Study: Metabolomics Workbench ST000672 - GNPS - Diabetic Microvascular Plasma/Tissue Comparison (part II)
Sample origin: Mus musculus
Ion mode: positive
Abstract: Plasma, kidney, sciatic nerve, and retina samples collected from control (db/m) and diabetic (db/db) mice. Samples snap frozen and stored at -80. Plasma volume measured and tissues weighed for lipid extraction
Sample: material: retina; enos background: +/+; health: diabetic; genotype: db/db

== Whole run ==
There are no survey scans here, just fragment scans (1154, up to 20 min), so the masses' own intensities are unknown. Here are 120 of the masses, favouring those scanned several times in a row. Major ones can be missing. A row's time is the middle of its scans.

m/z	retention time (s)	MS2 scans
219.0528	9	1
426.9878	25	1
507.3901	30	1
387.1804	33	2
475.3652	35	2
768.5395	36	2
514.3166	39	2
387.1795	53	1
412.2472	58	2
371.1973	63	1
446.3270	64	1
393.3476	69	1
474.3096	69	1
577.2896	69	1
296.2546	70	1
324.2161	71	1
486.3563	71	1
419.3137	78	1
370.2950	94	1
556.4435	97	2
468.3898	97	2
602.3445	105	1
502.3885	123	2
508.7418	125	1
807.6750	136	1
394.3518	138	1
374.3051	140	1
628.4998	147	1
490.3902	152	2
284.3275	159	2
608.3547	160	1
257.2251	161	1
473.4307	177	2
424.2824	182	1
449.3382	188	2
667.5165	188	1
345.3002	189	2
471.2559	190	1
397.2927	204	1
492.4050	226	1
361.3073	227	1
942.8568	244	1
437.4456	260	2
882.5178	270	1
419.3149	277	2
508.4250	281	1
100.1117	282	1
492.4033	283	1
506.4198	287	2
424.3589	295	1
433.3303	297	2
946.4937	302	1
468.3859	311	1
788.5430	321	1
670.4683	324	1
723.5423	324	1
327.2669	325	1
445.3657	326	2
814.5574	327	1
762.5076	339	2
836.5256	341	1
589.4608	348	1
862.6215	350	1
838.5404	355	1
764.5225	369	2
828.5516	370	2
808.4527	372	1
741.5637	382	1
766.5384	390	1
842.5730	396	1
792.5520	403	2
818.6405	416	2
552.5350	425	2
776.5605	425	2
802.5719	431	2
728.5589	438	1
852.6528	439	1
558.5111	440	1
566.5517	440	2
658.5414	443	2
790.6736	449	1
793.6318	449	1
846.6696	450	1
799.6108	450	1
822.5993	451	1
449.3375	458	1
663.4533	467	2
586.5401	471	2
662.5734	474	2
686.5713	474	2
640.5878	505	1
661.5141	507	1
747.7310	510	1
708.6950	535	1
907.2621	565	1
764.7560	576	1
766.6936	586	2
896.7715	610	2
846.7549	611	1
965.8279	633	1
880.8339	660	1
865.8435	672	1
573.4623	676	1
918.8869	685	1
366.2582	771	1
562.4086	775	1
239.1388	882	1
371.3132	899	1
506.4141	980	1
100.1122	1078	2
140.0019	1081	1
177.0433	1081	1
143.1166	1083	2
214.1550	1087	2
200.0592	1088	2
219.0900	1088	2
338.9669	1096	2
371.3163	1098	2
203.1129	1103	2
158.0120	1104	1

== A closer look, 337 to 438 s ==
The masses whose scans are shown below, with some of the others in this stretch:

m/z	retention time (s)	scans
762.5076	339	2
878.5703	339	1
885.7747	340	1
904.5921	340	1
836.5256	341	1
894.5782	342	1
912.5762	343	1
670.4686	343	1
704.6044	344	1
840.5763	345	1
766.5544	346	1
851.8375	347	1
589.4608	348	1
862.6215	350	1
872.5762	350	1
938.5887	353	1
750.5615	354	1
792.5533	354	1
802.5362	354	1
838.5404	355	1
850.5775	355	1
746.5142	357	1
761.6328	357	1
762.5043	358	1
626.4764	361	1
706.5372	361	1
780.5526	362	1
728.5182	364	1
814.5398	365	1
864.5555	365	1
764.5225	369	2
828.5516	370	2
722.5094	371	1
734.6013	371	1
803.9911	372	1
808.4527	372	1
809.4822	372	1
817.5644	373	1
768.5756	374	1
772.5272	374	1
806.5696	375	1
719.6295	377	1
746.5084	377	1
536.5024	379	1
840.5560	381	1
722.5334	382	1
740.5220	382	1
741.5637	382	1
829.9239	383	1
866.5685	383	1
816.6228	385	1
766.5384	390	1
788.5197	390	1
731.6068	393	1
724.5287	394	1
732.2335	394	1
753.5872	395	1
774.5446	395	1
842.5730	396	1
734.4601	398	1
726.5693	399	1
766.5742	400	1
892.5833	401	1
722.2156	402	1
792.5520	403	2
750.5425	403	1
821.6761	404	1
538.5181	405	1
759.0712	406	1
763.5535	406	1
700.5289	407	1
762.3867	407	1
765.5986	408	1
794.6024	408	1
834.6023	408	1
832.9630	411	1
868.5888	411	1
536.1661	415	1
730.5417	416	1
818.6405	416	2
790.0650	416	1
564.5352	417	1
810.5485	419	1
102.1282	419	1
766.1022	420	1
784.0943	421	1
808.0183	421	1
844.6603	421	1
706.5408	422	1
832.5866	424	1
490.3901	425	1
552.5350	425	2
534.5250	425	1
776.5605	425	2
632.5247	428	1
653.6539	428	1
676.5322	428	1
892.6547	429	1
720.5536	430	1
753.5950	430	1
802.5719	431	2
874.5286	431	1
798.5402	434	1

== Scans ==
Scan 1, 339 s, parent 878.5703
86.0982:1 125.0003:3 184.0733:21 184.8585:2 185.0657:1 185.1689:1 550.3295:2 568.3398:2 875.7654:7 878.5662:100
[M+H]+ of PC 44:12, C52H80NO8P (rule-based lipid annotation). Sum composition; the individual chains are not resolved.
Fragment ions: 878.5662: C52H81NO8P+ (precursor) | 550.3295: C30H49NO6P+ | 184.0733: C5H15NO4P+ | 125.0003: C2H6O4P+

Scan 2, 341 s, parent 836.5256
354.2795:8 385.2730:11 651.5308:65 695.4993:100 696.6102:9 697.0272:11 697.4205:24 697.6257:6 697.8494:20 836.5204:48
Level 3: PE 44:12 | C49H74NO8P | [M+H]+.
Fragment ions: 836.5204: C49H75NO8P+ (precursor) | 697.4205: C41H62O7P+

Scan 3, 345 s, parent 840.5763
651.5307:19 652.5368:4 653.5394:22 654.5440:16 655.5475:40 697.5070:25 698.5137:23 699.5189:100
C46H83NO10P+; most likely C46H82NO10P as [M+H]+. No structure assigned. A better scan would help confirm this. (p = 0.74).
Fragment ions: 698.5137: C39H73NO7P+

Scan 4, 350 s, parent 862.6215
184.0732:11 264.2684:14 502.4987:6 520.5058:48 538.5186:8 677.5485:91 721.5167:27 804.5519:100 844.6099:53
C46H88NO13+; most likely C46H87NO13 as [M+H]+. No structure assigned. (p = 0.95). Class: Sphingolipids.
Fragment ions: 804.5519: C42H78NO13+ (C4H10 lost) | 538.5186: C34H68NO3+ | 502.4987: C34H64NO+ | 264.2684: C18H34N+

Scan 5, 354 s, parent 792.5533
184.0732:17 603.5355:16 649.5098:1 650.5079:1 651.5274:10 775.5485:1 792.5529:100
Best ion formula, uncertain: C45H79NO8P+. (p = 0.79).
Fragment ions: 792.5529: C45H79NO8P+ (precursor) | 603.5355: C39H71O4+ | 184.0732: C5H15NO4P+

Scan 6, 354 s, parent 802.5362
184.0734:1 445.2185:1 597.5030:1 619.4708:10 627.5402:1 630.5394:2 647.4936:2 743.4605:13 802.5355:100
Likely the lipid PC 36:5 (C44H78NO8P, [M+Na]+). (p = 0.83).
Fragment ions: 802.5355: C44H78NNaO8P+ (precursor) | 743.4605: C41H69NaO8P+ (C3H9N lost)

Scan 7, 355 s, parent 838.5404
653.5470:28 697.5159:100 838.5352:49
Lipid: PE 44:11 (C49H76NO8P, [M+H]+). Only the total of carbons and double bonds is known.

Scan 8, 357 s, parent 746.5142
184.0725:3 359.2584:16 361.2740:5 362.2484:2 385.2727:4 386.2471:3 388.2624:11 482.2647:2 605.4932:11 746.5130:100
Composition C43H73NO7P+; not identified further. (p = 1.00). Class: Glycerophospholipids.
Fragment ions: 746.5130: C43H73NO7P+ (precursor) | 605.4932: C41H65O3+ | 482.2647: C25H41NO6P+ | 361.2740: C23H37O3+ | 359.2584: C23H35O3+ | 184.0725: C5H15NO4P+

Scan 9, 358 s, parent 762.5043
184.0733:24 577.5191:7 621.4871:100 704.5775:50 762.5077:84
Composition C43H73NO8P+; not identified further.

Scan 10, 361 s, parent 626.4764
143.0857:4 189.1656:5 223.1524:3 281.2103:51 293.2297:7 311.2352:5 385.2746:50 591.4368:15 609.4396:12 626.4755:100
The ion is best explained as C39H64NO5+.
Fragment ions: 626.4755: C39H64NO5+ (precursor) | 385.2746: C25H37O3+ | 281.2103: C17H29O3+ | 143.0857: C11H11+

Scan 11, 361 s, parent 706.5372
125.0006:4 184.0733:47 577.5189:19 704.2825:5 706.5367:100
Fragments are those of a phosphatidylcholine. Mass fits PC 30:0, C38H76NO8P, as [M+H]+.
Fragment ions: 706.5367: C38H77NO8P+ (precursor) | 577.5189: C37H69O4+ | 184.0733: C5H15NO4P+ | 125.0006: C2H6O4P+

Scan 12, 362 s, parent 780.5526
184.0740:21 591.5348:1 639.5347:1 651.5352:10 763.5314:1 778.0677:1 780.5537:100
Lipid: PC 36:5 (C44H78NO8P, [M+H]+).
Fragment ions: 780.5537: C44H79NO8P+ (precursor) | 763.5314: C44H76O8P+ (NH3 lost) | 639.5347: C42H71O4+ | 591.5348: C38H71O4+ | 184.0740: C5H15NO4P+

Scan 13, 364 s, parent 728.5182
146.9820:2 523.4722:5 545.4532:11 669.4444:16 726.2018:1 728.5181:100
Elutes with scan 11, and the two masses fit one molecule, C38H76NO8P, as [M+H]+ there and [M+Na]+ here. The ion is then C38H76NNaO8P+.
Fragment ions: 728.5181: C38H76NNaO8P+ (precursor) | 669.4444: C35H67NaO8P+ (C3H9N lost) | 545.4532: C33H62NaO4+ | 146.9820: C2H5NaO4P+

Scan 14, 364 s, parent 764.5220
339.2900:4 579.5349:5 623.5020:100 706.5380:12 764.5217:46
phosphatidylethanolamine; PE 38:6; C43H74NO8P; [M+H]+.
Fragment ions: 764.5217: C43H75NO8P+ (precursor) | 579.5349: C37H71O4+ | 339.2900: C21H39O3+

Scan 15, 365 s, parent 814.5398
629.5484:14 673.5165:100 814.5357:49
phosphatidylethanolamine; PE 42:9; C47H76NO8P; [M+H]+.
Fragment ions: 814.5357: C47H77NO8P+ (precursor) | 629.5484: C41H73O4+

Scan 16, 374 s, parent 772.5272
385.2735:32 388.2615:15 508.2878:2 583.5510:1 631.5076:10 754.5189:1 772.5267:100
Likely the lipid PE O-40:9 (C45H74NO7P, [M+H]+). (p = 0.71).
Fragment ions: 772.5267: C45H75NO7P+ (precursor) | 754.5189: C45H73NO6P+ (H2O lost) | 388.2615: C20H39NO4P+

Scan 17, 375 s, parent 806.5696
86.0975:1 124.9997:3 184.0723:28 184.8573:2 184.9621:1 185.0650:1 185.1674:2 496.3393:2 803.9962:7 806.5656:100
Level 3: PC 38:6 | C46H80NO8P | [M+H]+.
Fragment ions: 806.5656: C46H81NO8P+ (precursor) | 496.3393: C24H51NO7P+ | 124.9997: C2H6O4P+ | 86.0975: C5H12N+

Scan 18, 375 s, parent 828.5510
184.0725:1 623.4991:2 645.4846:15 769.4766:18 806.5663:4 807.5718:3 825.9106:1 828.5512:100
Appears at about the same time as scan 17, and together they fit one molecule, C46H80NO8P, as [M+H]+ there and [M+Na]+ here. That would make the ion C46H80NNaO8P+.
Fragment ions: 828.5512: C46H80NNaO8P+ (precursor) | 769.4766: C43H71NaO8P+ (C3H9N lost)

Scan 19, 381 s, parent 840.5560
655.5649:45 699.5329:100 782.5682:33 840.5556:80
Lipid: PE 44:10 (C49H78NO8P, [M+H]+).
Fragment ions: 840.5556: C49H79NO8P+ (precursor) | 655.5649: C43H75O4+

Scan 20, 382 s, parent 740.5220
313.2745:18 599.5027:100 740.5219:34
PE 36:4, C41H74NO8P, [M+H]+; phosphatidylethanolamine by its class-specific fragments.
Fragment ions: 740.5219: C41H75NO8P+ (precursor) | 599.5027: C39H67O4+ | 313.2745: C19H37O3+

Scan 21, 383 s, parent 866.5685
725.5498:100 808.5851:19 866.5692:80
Composition C51H81NO8P+; not identified further.

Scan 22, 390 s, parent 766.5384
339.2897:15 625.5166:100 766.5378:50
[M+H]+ of PE 38:5, C43H76NO8P (rule-based lipid annotation).
Fragment ions: 766.5378: C43H77NO8P+ (precursor) | 339.2897: C21H39O3+

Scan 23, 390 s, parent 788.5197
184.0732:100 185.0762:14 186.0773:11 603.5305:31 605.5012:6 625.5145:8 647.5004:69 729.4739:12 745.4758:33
Comes out with scan 22, and the two masses fit one molecule, C43H76NO8P, as [M+H]+ there and [M+Na]+ here. So this ion is probably C43H76NNaO8P+.
Fragment ions: 745.4758: C41H71NaO8P+ (C2H5N lost) | 729.4739: C40H69NNaO7P+•

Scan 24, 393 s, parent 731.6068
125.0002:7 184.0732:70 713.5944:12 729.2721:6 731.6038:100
Lipid: SM 36:1;O2 (C41H83N2O6P, [M+H]+). Only the total of carbons and double bonds is known.
Fragment ions: 731.6038: C41H84N2O6P+ (precursor) | 713.5944: C41H82N2O5P+ (H2O lost) | 184.0732: C5H15NO4P+ | 125.0002: C2H6O4P+

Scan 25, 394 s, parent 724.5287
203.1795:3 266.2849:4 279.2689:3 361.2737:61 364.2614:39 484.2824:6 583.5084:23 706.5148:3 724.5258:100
Tentatively the lipid PE O-36:5 (C41H74NO7P, [M+H]+). (p = 0.59).
Fragment ions: 724.5258: C41H75NO7P+ (precursor) | 706.5148: C41H73NO6P+ (H2O lost) | 583.5084: C39H67O3+ | 484.2824: C25H43NO6P+ | 364.2614: C18H39NO4P+ | 361.2737: C23H37O3+ | 279.2689: C19H35O+ | 266.2849: C18H36N+ | 203.1795: C15H23+

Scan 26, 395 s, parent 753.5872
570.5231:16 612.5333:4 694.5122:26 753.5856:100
Comes out with scan 24, and the two masses fit one molecule, C41H83N2O6P, as [M+H]+ there and [M+Na]+ here. [M+Na]+ of SM 36:1;O2, C41H83N2O6P. (p = 0.95).
Fragment ions: 753.5856: C41H83N2NaO6P+ (precursor) | 694.5122: C38H74NNaO6P+ (C3H9N lost)

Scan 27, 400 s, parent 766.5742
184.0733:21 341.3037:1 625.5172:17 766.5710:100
[M+H]+ of PC O-36:5, C44H80NO7P (rule-based lipid annotation).
Fragment ions: 766.5710: C44H81NO7P+ (precursor) | 341.3037: C21H41O3+ | 184.0733: C5H15NO4P+

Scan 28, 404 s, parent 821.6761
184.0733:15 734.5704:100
Composition C45H94N2O8P+; not identified further. (p = 0.97). Class: Glycerophospholipids.
Fragment ions: 734.5704: C40H81NO8P+ (C5H13N lost) | 184.0733: C5H15NO4P+

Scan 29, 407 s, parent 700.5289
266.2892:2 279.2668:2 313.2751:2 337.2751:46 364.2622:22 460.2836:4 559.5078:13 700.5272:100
Tentatively the lipid PE O-34:3 (C39H74NO7P, [M+H]+). (p = 0.58).
Fragment ions: 700.5272: C39H75NO7P+ (precursor) | 559.5078: C37H67O3+ | 460.2836: C23H43NO6P+ | 337.2751: C21H37O3+ | 313.2751: C19H37O3+

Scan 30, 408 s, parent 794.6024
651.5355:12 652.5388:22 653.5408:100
Best ion formula, uncertain: C46H83NO7P+. The selected precursor is its M+2 isotope peak. (p = 0.58)

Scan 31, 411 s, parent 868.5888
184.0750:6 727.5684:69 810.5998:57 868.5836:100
Precursor ion composition C51H83NO8P+; no structure assigned.
Fragment ions: 868.5836: C51H83NO8P+ (precursor) | 727.5684: C49H75O4+ | 184.0750: C12H10NO+

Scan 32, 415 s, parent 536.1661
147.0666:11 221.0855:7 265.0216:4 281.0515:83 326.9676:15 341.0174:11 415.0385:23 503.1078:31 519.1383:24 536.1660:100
Reads as siloxane background ion. (p = 0.95)

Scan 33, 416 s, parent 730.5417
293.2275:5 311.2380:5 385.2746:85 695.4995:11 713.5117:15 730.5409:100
Fragments are those of a diacylglycerol. Mass fits DG 22:6_22:6, C47H68O5, as [M+NH4]+.
Fragment ions: 730.5409: C47H72NO5+ (precursor) | 713.5117: C47H69O5+ (NH3 lost) | 385.2746: C25H37O3+ | 311.2380: C22H31O+ | 293.2275: C22H29+

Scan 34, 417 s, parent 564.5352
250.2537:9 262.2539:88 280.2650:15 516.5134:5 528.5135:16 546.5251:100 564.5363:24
Tentatively the lipid Cer 36:2;O2 (C36H69NO3, [M+H]+). (p = 0.58).
Fragment ions: 564.5363: C36H70NO3+ (precursor) | 546.5251: C36H68NO2+ (H2O lost) | 528.5135: C36H66NO+ (2 H2O lost) | 516.5134: C35H66NO+ (CH4O2 lost) | 280.2650: C18H34NO+ | 262.2539: C18H32N+ | 250.2537: C17H32N+

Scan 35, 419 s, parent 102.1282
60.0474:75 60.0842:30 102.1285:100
Best ion formula, uncertain: C6H16N+.

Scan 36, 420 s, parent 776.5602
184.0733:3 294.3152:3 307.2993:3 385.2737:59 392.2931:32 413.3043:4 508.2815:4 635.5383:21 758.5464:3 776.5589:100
Tentatively the lipid PE O-40:7 (C45H78NO7P, [M+H]+). (p = 0.51).
Fragment ions: 776.5589: C45H79NO7P+ (precursor) | 758.5464: C45H77NO6P+ (H2O lost) | 508.2815: C27H43NO6P+ | 307.2993: C21H39O+ | 294.3152: C20H40N+ | 184.0733: C5H15NO4P+

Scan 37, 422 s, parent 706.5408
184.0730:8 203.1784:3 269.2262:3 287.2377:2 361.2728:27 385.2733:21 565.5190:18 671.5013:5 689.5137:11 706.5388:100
Composition C45H72NO5+; not identified further. (p = 0.99). Class: Glycerolipids.
Fragment ions: 706.5388: C45H72NO5+ (precursor) | 689.5137: C45H69O5+ (NH3 lost) | 671.5013: C45H67O4+ (H2O + NH3 lost) | 385.2733: C25H37O3+ | 361.2728: C23H37O3+ | 287.2377: C20H31O+ | 269.2262: C20H29+

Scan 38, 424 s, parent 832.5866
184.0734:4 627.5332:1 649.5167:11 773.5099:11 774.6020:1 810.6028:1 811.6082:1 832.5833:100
C46H84NNaO8P+; most likely C46H84NO8P as [M+Na]+. No structure assigned. (p = 0.79). Class: Glycerophospholipids.
Fragment ions: 832.5833: C46H84NNaO8P+ (precursor) | 773.5099: C43H75NaO8P+ (C3H9N lost)

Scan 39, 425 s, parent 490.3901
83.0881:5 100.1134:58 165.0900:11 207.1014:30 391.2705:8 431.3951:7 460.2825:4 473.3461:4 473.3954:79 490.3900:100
Best ion formula, uncertain: C30H52NO4+. A better scan would help confirm this.

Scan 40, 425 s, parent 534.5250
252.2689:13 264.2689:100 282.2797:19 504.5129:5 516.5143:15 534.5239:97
Composition C35H68NO2+; not identified further. (p = 1.00). Class: Sphingolipids.
Fragment ions: 534.5239: C35H68NO2+ (precursor) | 516.5143: C35H66NO+ (H2O lost) | 504.5129: C34H66NO+ (CH2O lost) | 282.2797: C18H36NO+ | 264.2689: C18H34N+ | 252.2689: C17H34N+

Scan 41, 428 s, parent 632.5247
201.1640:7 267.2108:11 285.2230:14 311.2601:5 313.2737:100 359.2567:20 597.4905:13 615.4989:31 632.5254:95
DG 16:0_20:5, C39H66O5, [M+NH4]+; diacylglycerol by its class-specific fragments.
Fragment ions: 632.5254: C39H70NO5+ (precursor) | 615.4989: C39H67O5+ (NH3 lost) | 597.4905: C39H65O4+ (H2O + NH3 lost) | 359.2567: C23H35O3+ | 313.2737: C19H37O3+ | 311.2601: C19H35O3+ | 285.2230: C20H29O+ | 267.2108: C20H27+ | 201.1640: C15H21+

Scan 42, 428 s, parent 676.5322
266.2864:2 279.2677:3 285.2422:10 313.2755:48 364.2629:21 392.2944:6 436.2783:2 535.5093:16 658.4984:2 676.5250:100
[M+H]+ of C37H74NO7P. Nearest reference: PE O-32:1; the fit is partial. Belongs to ether phosphatidylethanolamine.
Fragment ions: 676.5250: C37H75NO7P+ (precursor) | 392.2944: C20H43NO4P+ | 313.2755: C19H37O3+ | 285.2422: C17H33O3+ | 266.2864: C18H36N+

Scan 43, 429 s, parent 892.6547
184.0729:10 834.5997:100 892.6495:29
Composition C48H94NO11S+; not identified further. A better scan would help confirm this. Much of the strong signal is not assigned to this ion.

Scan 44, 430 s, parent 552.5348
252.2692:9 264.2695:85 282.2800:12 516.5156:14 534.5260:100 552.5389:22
Lipid: Cer 18:1;O2/17:0 (C35H69NO3, [M+H]+). Double-bond positions are not determined.
Fragment ions: 552.5389: C35H70NO3+ (precursor) | 534.5260: C35H68NO2+ (H2O lost) | 516.5156: C35H66NO+ (2 H2O lost) | 282.2800: C18H36NO+ | 264.2695: C18H34N+ | 252.2692: C17H34N+

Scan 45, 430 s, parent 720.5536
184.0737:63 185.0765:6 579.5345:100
Composition C39H79NO8P+; not identified further. (p = 0.99). Class: Glycerophospholipids.
Fragment ions: 579.5345: C37H71O4+ | 184.0737: C5H15NO4P+

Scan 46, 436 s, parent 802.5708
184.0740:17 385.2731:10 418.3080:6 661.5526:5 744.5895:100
Best ion formula, uncertain: C47H81NO7P+.

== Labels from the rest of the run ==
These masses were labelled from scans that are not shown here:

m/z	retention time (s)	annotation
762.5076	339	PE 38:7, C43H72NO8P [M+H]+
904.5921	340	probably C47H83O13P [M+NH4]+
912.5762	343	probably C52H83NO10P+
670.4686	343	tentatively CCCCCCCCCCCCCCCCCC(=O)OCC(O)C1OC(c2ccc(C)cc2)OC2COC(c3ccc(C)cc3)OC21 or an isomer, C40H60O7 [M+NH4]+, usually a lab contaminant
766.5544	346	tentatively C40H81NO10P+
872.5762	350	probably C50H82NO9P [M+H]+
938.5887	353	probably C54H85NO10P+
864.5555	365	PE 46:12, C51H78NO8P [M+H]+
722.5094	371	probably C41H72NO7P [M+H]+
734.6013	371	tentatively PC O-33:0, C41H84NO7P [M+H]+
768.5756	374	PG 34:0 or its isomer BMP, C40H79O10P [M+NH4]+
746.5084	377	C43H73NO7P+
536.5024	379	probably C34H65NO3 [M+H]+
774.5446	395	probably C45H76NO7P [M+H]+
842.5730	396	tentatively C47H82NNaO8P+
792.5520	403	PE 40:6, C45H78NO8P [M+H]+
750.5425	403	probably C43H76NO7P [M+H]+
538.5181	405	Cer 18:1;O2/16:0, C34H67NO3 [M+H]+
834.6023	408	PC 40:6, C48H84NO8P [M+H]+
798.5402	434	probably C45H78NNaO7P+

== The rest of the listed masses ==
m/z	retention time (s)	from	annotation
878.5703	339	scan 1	PC 44:12, C52H80NO8P [M+H]+
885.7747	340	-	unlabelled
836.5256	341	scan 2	PE 44:12, C49H74NO8P [M+H]+
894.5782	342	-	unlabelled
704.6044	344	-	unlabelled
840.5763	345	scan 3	probably C46H82NO10P [M+H]+
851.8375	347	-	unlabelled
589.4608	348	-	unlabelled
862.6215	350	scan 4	probably C46H87NO13 [M+H]+
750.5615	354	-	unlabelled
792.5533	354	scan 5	tentatively C45H79NO8P+
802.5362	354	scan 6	likely PC 36:5, C44H78NO8P [M+Na]+
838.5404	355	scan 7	PE 44:11, C49H76NO8P [M+H]+
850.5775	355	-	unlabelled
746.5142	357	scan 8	C43H73NO7P+
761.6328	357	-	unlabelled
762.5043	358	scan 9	probably C43H73NO8P+
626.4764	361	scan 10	C39H64NO5+
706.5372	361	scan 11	PC 30:0, C38H76NO8P [M+H]+
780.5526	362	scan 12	PC 36:5, C44H78NO8P [M+H]+
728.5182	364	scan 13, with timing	probably [M+Na]+ of the molecule that gives 706.5372 (PC 30:0)
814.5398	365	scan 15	PE 42:9, C47H76NO8P [M+H]+
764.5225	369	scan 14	PE 38:6, C43H74NO8P [M+H]+
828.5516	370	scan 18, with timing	probably [M+Na]+ of the molecule that gives 806.5696 (PC 38:6)
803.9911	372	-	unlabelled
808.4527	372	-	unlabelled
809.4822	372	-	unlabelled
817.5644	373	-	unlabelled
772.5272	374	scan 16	likely PE O-40:9, C45H74NO7P [M+H]+
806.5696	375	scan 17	PC 38:6, C46H80NO8P [M+H]+
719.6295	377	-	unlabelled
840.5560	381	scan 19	PE 44:10, C49H78NO8P [M+H]+
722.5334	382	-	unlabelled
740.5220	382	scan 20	PE 36:4, C41H74NO8P [M+H]+
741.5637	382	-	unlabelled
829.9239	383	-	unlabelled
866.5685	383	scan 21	probably C51H81NO8P+
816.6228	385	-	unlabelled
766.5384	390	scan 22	PE 38:5, C43H76NO8P [M+H]+
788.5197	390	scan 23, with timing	probably [M+Na]+ of the molecule that gives 766.5384 (PE 38:5)
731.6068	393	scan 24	SM 36:1;O2, C41H83N2O6P [M+H]+
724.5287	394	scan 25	tentatively PE O-36:5, C41H74NO7P [M+H]+
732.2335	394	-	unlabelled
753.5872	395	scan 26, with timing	probably [M+Na]+ of the molecule that gives 731.6068 (SM 36:1;O2)
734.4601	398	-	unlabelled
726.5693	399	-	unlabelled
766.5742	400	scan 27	PC O-36:5, C44H80NO7P [M+H]+
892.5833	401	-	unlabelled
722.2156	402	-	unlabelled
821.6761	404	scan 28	C45H94N2O8P+
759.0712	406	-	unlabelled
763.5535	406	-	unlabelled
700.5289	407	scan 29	tentatively PE O-34:3, C39H74NO7P [M+H]+
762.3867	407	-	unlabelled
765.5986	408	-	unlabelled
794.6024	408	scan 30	perhaps an isotope peak of C46H83NO7P+
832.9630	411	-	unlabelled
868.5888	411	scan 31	C51H83NO8P+
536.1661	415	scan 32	probably a siloxane background ion
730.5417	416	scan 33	DG 22:6_22:6, C47H68O5 [M+NH4]+
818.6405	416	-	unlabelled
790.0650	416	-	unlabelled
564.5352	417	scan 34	tentatively Cer 36:2;O2, C36H69NO3 [M+H]+
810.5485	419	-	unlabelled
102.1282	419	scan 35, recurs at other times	tentatively C6H16N+ (perhaps background, or a peak's tail)
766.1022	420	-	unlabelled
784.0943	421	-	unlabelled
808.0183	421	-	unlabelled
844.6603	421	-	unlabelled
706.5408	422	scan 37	C45H72NO5+
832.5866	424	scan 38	probably C46H84NO8P [M+Na]+
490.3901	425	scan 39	tentatively C30H52NO4+
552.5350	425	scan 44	Cer 18:1;O2/17:0, C35H69NO3 [M+H]+
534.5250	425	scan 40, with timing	probably [M+H-H2O]+ of the molecule that gives 552.5350 (Cer 18:1;O2/17:0)
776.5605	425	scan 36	tentatively PE O-40:7, C45H78NO7P [M+H]+
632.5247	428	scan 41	DG 16:0_20:5, C39H66O5 [M+NH4]+
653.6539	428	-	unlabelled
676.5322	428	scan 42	tentatively PE O-32:1 or an isomer, C37H74NO7P [M+H]+
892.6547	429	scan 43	probably C48H94NO11S+ (the spectrum may be mixed)
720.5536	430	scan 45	C39H79NO8P+
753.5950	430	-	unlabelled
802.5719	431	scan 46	tentatively C47H81NO7P+
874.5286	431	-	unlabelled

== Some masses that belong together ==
- At 361 s, 2 masses probably come from one molecule, PC 30:0 (C38H76NO8P): 706.5372 [M+H]+ and 728.5182 [M+Na]+.
- At 375 s, 2 masses probably come from one molecule, PC 38:6 (C46H80NO8P): 806.5696 [M+H]+ and 828.5516 [M+Na]+.
- At 390 s, 2 masses probably come from one molecule, PE 38:5 (C43H76NO8P): 766.5384 [M+H]+ and 788.5197 [M+Na]+.
- At 393 s, 2 masses probably come from one molecule, SM 36:1;O2 (C41H83N2O6P): 731.6068 [M+H]+ and 753.5872 [M+Na]+.
- At 425 s, 2 masses probably come from one molecule, Cer 18:1;O2/17:0 (C35H69NO3): 552.5350 [M+H]+ and 534.5250 [M+H-H2O]+.